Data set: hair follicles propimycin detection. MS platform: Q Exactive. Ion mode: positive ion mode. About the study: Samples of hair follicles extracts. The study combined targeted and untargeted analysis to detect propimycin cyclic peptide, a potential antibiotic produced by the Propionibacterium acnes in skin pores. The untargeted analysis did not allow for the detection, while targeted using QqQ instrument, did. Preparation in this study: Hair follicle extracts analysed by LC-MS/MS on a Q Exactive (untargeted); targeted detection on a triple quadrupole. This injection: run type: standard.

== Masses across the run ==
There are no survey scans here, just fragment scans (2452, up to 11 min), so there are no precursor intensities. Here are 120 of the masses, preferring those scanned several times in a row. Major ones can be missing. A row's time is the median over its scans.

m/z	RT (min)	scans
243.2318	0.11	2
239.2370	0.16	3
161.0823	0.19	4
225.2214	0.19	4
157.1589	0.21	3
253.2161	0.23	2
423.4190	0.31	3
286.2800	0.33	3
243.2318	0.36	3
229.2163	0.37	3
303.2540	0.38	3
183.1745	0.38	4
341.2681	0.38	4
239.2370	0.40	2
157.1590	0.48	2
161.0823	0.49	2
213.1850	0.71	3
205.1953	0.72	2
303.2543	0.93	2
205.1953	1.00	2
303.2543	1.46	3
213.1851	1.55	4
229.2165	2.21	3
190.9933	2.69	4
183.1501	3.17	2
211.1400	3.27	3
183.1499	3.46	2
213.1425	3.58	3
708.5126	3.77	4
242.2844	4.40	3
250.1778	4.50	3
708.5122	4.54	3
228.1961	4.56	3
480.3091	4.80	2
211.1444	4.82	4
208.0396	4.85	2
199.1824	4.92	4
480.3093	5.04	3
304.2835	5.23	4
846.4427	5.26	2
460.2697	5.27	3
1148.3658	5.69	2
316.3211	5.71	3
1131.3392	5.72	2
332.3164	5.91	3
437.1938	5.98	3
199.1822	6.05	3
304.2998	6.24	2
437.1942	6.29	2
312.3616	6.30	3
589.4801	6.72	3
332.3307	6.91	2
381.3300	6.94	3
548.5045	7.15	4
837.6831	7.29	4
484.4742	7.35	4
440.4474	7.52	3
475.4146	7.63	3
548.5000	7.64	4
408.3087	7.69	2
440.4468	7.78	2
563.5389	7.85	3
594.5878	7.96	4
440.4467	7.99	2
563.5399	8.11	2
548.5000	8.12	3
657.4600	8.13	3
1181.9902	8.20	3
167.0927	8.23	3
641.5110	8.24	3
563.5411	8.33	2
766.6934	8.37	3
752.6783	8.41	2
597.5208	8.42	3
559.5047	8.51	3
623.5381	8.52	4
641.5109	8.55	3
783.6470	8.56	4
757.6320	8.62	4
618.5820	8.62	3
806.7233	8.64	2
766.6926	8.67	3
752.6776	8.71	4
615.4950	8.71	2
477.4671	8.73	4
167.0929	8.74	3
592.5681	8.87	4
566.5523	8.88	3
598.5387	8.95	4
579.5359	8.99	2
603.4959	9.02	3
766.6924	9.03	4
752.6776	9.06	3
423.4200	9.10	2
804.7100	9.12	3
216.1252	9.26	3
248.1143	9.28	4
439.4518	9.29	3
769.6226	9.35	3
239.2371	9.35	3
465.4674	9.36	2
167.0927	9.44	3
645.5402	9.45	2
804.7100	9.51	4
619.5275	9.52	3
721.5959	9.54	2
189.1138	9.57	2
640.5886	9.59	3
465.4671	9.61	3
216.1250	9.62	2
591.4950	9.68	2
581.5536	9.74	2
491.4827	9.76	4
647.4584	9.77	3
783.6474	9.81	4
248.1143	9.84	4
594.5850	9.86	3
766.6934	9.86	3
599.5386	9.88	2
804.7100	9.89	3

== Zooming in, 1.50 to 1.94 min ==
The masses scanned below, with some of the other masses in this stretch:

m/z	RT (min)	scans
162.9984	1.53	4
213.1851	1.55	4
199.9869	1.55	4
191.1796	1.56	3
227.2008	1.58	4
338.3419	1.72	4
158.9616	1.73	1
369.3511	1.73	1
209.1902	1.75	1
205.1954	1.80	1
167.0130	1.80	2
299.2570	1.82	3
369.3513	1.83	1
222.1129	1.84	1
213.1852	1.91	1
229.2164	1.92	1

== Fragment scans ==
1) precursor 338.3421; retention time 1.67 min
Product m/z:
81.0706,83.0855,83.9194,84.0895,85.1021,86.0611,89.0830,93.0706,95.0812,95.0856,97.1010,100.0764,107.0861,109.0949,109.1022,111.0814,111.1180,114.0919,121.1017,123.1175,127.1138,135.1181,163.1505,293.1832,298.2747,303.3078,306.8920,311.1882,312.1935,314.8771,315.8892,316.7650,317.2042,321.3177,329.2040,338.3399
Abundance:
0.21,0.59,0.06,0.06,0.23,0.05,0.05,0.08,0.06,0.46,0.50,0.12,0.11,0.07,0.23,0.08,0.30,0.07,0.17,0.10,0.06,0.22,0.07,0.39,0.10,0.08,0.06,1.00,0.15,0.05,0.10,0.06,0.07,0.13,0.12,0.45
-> C22H44NO+; most likely C22H43NO as [M+H]+. No structure assigned.
Assigned peaks:
m/z 81.0706 C6H9+
m/z 83.0855 C6H11+
m/z 85.1021 C6H13+
m/z 86.0611 C4H8NO+
m/z 93.0706 C7H9+
m/z 95.0856 C7H11+
m/z 97.1010 C7H13+
m/z 100.0764 C5H10NO+
m/z 107.0861 C8H11+
m/z 109.1022 C8H13+
m/z 111.0814 C7H11O+
m/z 114.0919 C6H12NO+
m/z 338.3399 C22H44NO+ (precursor)

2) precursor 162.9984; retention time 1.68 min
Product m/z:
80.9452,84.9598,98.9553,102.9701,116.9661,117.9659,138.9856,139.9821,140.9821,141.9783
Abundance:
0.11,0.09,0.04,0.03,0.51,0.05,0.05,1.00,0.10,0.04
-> Reads as inorganic or metal-containing ion.

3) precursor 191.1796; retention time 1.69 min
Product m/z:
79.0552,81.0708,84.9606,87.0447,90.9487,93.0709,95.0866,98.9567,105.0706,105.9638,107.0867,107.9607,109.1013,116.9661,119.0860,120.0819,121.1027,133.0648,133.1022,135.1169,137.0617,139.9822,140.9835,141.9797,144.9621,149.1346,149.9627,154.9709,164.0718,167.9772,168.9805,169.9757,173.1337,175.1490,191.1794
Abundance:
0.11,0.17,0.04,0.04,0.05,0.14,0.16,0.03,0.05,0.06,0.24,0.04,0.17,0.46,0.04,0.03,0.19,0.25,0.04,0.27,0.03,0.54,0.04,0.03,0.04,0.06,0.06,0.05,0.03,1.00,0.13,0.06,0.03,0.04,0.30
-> The ion is C14H23+. This ion alone may not settle the call. Much of the strong signal is not assigned to this ion.

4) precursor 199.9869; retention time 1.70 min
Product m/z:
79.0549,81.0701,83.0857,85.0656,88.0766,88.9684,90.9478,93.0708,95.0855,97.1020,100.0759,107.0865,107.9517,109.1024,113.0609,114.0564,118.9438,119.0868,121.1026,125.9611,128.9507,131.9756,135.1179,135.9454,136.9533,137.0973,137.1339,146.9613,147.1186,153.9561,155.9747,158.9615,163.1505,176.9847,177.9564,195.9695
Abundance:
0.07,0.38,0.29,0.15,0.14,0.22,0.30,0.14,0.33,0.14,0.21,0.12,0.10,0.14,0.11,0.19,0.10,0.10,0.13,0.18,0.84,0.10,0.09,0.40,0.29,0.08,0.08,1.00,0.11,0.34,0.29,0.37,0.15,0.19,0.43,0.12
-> Reads as inorganic or metal-containing ion. This scan alone may not settle the call.

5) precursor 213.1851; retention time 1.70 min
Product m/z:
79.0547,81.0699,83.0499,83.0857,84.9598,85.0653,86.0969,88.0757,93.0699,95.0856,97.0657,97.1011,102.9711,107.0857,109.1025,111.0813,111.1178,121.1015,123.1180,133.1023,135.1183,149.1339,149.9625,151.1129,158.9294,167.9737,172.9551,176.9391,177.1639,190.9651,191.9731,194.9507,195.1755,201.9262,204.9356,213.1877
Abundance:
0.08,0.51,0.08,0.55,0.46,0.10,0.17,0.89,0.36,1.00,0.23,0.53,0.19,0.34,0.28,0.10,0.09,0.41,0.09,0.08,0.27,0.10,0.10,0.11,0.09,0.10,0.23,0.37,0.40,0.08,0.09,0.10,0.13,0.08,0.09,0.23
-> Neutral losses: H2O to 195.1755, 2 H2O to 177.1639. Fragments with one fitting formula: 111.0813 C7H11O+, 97.1011 C7H13+, 95.0856 C7H11+, 85.0653 C5H9O+, 83.0857 C6H11+, 83.0499 C5H7O+, 81.0699 C6H9+. No formula scored well. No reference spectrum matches.

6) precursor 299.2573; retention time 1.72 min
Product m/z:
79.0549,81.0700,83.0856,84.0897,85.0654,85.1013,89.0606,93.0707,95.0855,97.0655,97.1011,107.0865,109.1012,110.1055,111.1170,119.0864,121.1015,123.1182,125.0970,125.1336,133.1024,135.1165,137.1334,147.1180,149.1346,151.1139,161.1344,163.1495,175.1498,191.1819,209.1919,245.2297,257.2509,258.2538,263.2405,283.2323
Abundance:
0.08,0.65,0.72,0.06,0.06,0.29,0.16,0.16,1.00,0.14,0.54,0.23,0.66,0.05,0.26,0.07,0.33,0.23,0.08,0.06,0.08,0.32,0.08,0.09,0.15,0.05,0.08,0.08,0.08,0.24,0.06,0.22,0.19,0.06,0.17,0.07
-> Ion formula probably C18H35O3+.
Assigned peaks:
m/z 79.0549 C6H7+
m/z 81.0700 C6H9+
m/z 83.0856 C6H11+
m/z 85.0654 C5H9O+
m/z 85.1013 C6H13+
m/z 93.0707 C7H9+
m/z 95.0855 C7H11+
m/z 97.0655 C6H9O+
m/z 97.1011 C7H13+
m/z 107.0865 C8H11+
m/z 109.1012 C8H13+ loss of C10H22O3
m/z 111.1170 C8H15+ loss of C10H20O3
m/z 119.0864 C9H11+
m/z 125.0970 C8H13O+ loss of C10H22O2
m/z 137.1334 C10H17+ loss of C8H18O3

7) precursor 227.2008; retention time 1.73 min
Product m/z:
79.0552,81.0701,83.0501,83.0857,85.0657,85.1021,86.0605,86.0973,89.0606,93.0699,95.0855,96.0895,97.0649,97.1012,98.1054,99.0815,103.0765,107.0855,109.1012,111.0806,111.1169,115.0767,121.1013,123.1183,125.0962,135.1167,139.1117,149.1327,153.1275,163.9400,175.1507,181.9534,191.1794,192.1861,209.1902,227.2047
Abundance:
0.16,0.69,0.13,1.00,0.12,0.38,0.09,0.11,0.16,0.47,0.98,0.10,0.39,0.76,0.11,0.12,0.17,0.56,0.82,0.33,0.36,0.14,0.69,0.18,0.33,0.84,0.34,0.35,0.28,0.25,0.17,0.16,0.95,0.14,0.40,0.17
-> Neutral losses: H2O to 209.1902, 2 H2O to 191.1794. Fragments with one fitting formula: 153.1275 C10H17O+, 139.1117 C9H15O+, 125.0962 C8H13O+, 111.1169 C8H15+, 111.0806 C7H11O+, 109.1012 C8H13+, 97.1012 C7H13+, 97.0649 C6H9O+, 95.0855 C7H11+, 83.0857 C6H11+, 81.0701 C6H9+. No formula scored well. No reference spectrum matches.

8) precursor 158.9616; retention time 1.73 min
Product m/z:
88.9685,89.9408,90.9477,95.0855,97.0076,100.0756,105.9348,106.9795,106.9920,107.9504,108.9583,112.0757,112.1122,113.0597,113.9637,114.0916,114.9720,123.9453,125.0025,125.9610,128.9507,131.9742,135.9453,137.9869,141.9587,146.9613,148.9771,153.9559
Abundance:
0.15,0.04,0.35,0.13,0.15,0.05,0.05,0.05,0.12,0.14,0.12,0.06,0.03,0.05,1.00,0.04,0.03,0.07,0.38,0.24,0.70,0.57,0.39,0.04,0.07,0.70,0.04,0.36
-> Reads as salt cluster ion.

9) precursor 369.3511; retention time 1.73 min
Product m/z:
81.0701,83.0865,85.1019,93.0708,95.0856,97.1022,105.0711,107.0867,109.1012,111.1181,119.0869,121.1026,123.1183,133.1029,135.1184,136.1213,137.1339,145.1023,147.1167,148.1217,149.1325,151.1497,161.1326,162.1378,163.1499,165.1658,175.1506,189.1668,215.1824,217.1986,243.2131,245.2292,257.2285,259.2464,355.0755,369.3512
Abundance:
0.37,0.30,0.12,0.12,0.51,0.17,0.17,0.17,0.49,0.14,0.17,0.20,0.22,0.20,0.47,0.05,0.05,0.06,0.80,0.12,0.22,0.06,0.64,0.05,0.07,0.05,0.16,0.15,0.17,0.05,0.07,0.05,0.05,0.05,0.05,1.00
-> The ion is C27H45+. This scan alone may not settle the call.
Assigned peaks:
m/z 81.0701 C6H9+
m/z 83.0865 C6H11+
m/z 85.1019 C6H13+
m/z 93.0708 C7H9+
m/z 95.0856 C7H11+
m/z 97.1022 C7H13+
m/z 109.1012 C8H13+
m/z 147.1167 C11H15+
m/z 161.1326 C12H17+
m/z 369.3512 C27H45+ (precursor)

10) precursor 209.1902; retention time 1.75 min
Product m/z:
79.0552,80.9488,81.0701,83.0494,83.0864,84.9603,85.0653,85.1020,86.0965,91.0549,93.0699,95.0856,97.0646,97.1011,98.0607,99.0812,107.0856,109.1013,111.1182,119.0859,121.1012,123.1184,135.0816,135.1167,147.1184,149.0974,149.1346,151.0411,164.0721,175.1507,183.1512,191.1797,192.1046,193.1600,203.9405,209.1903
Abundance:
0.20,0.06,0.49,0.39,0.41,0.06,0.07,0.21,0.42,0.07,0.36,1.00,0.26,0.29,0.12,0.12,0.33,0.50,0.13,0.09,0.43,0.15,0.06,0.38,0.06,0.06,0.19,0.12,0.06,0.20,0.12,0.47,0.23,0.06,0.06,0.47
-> Neutral losses: H2O to 191.1797. Fragments with one fitting formula: 109.1013 C8H13+, 107.0856 C8H11+, 99.0812 C6H11O+, 97.1011 C7H13+, 95.0856 C7H11+, 93.0699 C7H9+, 85.0653 C5H9O+, 83.0494 C5H7O+, 81.0701 C6H9+. No formula scored well. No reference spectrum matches.

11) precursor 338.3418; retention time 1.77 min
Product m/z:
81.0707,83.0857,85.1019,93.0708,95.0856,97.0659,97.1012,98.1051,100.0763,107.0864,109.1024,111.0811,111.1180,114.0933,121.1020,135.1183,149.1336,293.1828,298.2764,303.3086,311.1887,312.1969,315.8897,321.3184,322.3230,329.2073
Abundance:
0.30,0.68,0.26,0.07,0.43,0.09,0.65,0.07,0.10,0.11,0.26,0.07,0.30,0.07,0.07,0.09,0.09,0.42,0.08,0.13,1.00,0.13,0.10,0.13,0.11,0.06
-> Fragments with one fitting formula: 111.0811 C7H11O+, 100.0763 C5H10NO+, 97.1012 C7H13+, 95.0856 C7H11+, 85.1019 C6H13+, 83.0857 C6H11+. No formula scored well. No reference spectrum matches.

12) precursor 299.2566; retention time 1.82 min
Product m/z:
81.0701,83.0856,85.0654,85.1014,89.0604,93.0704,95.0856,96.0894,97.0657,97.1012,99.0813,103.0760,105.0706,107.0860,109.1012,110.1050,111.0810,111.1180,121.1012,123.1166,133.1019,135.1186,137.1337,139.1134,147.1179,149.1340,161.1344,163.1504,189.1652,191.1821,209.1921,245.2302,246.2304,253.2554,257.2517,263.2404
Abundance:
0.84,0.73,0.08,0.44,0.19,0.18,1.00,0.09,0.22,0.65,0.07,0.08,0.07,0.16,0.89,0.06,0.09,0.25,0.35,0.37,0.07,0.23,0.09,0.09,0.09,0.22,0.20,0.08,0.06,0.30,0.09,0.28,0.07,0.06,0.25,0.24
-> Ion formula probably C18H35O3+.
Assigned peaks:
m/z 81.0701 C6H9+
m/z 83.0856 C6H11+
m/z 85.0654 C5H9O+
m/z 85.1014 C6H13+
m/z 93.0704 C7H9+
m/z 95.0856 C7H11+
m/z 97.0657 C6H9O+
m/z 97.1012 C7H13+
m/z 99.0813 C6H11O+
m/z 103.0760 C5H11O2+ loss of C13H24O
m/z 105.0706 C8H9+
m/z 107.0860 C8H11+
m/z 109.1012 C8H13+ loss of C10H22O3
m/z 111.0810 C7H11O+ loss of C11H24O2
m/z 133.1019 C10H13+
m/z 147.1179 C11H15+

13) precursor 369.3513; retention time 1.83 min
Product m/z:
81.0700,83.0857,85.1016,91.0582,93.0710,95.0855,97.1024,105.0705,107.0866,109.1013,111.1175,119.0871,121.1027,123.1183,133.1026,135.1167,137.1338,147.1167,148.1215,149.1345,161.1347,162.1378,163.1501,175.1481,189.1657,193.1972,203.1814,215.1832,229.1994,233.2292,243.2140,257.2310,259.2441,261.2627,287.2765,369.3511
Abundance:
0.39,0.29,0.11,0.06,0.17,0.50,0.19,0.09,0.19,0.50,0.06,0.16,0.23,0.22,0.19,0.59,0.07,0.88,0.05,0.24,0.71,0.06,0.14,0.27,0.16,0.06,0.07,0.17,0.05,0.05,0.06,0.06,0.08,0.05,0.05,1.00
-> The ion is C27H45+. This scan alone may not settle the call.
Assigned peaks:
m/z 81.0700 C6H9+
m/z 83.0857 C6H11+
m/z 85.1016 C6H13+
m/z 95.0855 C7H11+
m/z 105.0705 C8H9+
m/z 107.0866 C8H11+
m/z 109.1013 C8H13+
m/z 111.1175 C8H15+
m/z 147.1167 C11H15+
m/z 175.1481 C13H19+ loss of C14H26
m/z 369.3511 C27H45+ (precursor)
Ranked candidates:
Cholesterol, CC(C)CCCC(C)C1CCC2C3CC=C4CC(O)CCC4(C)C3CCC12C as [M+H-H2O]+ 0.19
CC(C)=CCCC(C)C1CCC2C3CC=C4CCCCC4(C)C3CCC12C as [M+H]+ 0.12
Cholesta-3,5-diene, CC(C)CCCC(C)C1CCC2C3CC=C4C=CCCC4(C)C3CCC12C as [M+H]+ 0.09
CC(C)CCCC(C)C1CCC2C3C(O)CC4=CCCCC4(C)C3CCC12C as [M+H-H2O]+ 0.04
not listed 0.56

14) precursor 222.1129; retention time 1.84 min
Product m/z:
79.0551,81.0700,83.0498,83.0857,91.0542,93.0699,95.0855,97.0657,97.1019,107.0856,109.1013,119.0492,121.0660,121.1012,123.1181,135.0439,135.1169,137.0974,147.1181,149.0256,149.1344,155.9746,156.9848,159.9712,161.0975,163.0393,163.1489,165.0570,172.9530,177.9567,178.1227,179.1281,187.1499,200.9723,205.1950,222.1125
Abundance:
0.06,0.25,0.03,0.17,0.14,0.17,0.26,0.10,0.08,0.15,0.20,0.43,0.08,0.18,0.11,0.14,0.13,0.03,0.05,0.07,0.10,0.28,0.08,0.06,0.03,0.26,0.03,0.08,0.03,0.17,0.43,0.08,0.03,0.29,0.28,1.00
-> Ion formula probably C12H16NO3+.
Assigned peaks:
m/z 79.0551 C6H7+ loss of C6H9NO3
m/z 81.0700 C6H9+ loss of C6H7NO3
m/z 83.0498 C5H7O+ loss of C7H9NO2
m/z 83.0857 C6H11+ loss of C6H5NO3
m/z 91.0542 C7H7+ loss of C5H9NO3
m/z 93.0699 C7H9+ loss of C5H7NO3
m/z 95.0855 C7H11+ loss of C5H5NO3
m/z 97.0657 C6H9O+ loss of C6H7NO2
m/z 97.1019 C7H13+ loss of C5H3NO3
m/z 107.0856 C8H11+ loss of C4H5NO3
m/z 109.1013 C8H13+ loss of C4H3NO3
m/z 119.0492 C8H7O+ loss of C4H9NO2
m/z 135.0439 C8H7O2+ loss of C4H9NO
m/z 163.0393 C9H7O3+ loss of C3H9N
m/z 178.1227 C11H16NO+ loss of CO2
m/z 222.1125 C12H16NO3+ (precursor)

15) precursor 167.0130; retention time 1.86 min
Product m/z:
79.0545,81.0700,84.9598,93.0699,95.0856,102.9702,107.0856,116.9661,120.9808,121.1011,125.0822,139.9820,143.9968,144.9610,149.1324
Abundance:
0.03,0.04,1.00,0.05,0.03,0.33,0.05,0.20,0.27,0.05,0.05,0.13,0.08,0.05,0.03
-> Reads as inorganic or metal-containing ion.

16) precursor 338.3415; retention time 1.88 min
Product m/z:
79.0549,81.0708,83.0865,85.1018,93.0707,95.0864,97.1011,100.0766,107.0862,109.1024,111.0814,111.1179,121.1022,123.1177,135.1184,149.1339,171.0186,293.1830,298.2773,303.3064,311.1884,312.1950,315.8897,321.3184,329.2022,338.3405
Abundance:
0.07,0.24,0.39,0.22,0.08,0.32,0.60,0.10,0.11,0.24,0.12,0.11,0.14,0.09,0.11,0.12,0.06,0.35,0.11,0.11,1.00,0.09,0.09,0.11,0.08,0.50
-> C22H44NO+; most likely C22H43NO as [M+H]+. No structure assigned.
Assigned peaks:
m/z 79.0549 C6H7+
m/z 81.0708 C6H9+
m/z 83.0865 C6H11+
m/z 85.1018 C6H13+
m/z 93.0707 C7H9+
m/z 95.0864 C7H11+
m/z 97.1011 C7H13+
m/z 100.0766 C5H10NO+
m/z 107.0862 C8H11+
m/z 111.0814 C7H11O+
m/z 111.1179 C8H15+
m/z 338.3405 C22H44NO+ (precursor)

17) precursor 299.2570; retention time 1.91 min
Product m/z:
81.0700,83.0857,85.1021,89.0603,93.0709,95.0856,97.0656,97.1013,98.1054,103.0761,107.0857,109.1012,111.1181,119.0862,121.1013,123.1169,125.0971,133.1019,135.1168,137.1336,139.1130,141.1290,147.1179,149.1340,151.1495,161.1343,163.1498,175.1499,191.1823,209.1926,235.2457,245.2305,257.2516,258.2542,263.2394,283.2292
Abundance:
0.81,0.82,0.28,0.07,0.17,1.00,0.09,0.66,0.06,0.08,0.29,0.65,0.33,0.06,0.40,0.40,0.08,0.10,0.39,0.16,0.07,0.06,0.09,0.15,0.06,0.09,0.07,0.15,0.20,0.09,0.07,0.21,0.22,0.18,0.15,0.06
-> Ion formula probably C18H35O3+.
Assigned peaks:
m/z 81.0700 C6H9+
m/z 83.0857 C6H11+
m/z 85.1021 C6H13+
m/z 93.0709 C7H9+
m/z 95.0856 C7H11+
m/z 97.0656 C6H9O+
m/z 97.1013 C7H13+
m/z 103.0761 C5H11O2+ loss of C13H24O
m/z 107.0857 C8H11+
m/z 109.1012 C8H13+ loss of C10H22O3
m/z 119.0862 C9H11+
m/z 125.0971 C8H13O+ loss of C10H22O2
m/z 133.1019 C10H13+
m/z 147.1179 C11H15+

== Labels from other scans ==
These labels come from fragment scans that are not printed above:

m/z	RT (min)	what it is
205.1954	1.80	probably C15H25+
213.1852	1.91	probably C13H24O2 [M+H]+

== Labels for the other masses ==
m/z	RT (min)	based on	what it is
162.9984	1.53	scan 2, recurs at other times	probably an inorganic or metal-containing ion (perhaps background, or a peak's tail)
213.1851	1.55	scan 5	unknown
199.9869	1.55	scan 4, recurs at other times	probably an inorganic or metal-containing ion (perhaps background, or a peak's tail)
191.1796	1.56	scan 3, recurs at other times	probably C14H23+ (the spectrum may be mixed) (perhaps background, or a peak's tail)
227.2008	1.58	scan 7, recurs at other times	unknown (perhaps background, or a peak's tail)
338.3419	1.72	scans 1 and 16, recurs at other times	probably C22H43NO [M+H]+ (perhaps background, or a peak's tail)
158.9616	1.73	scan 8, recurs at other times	probably a salt cluster ion (perhaps background, or a peak's tail)
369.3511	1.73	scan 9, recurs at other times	probably C27H45+ (perhaps background, or a peak's tail)
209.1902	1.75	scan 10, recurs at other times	unknown (perhaps background, or a peak's tail)
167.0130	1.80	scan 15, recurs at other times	probably an inorganic or metal-containing ion (perhaps background, or a peak's tail)
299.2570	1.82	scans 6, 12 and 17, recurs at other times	tentatively C18H35O3+ (perhaps background, or a peak's tail)
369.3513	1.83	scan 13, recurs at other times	probably C27H45+ (perhaps background, or a peak's tail)
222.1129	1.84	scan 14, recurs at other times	tentatively C12H16NO3+ (perhaps background, or a peak's tail)
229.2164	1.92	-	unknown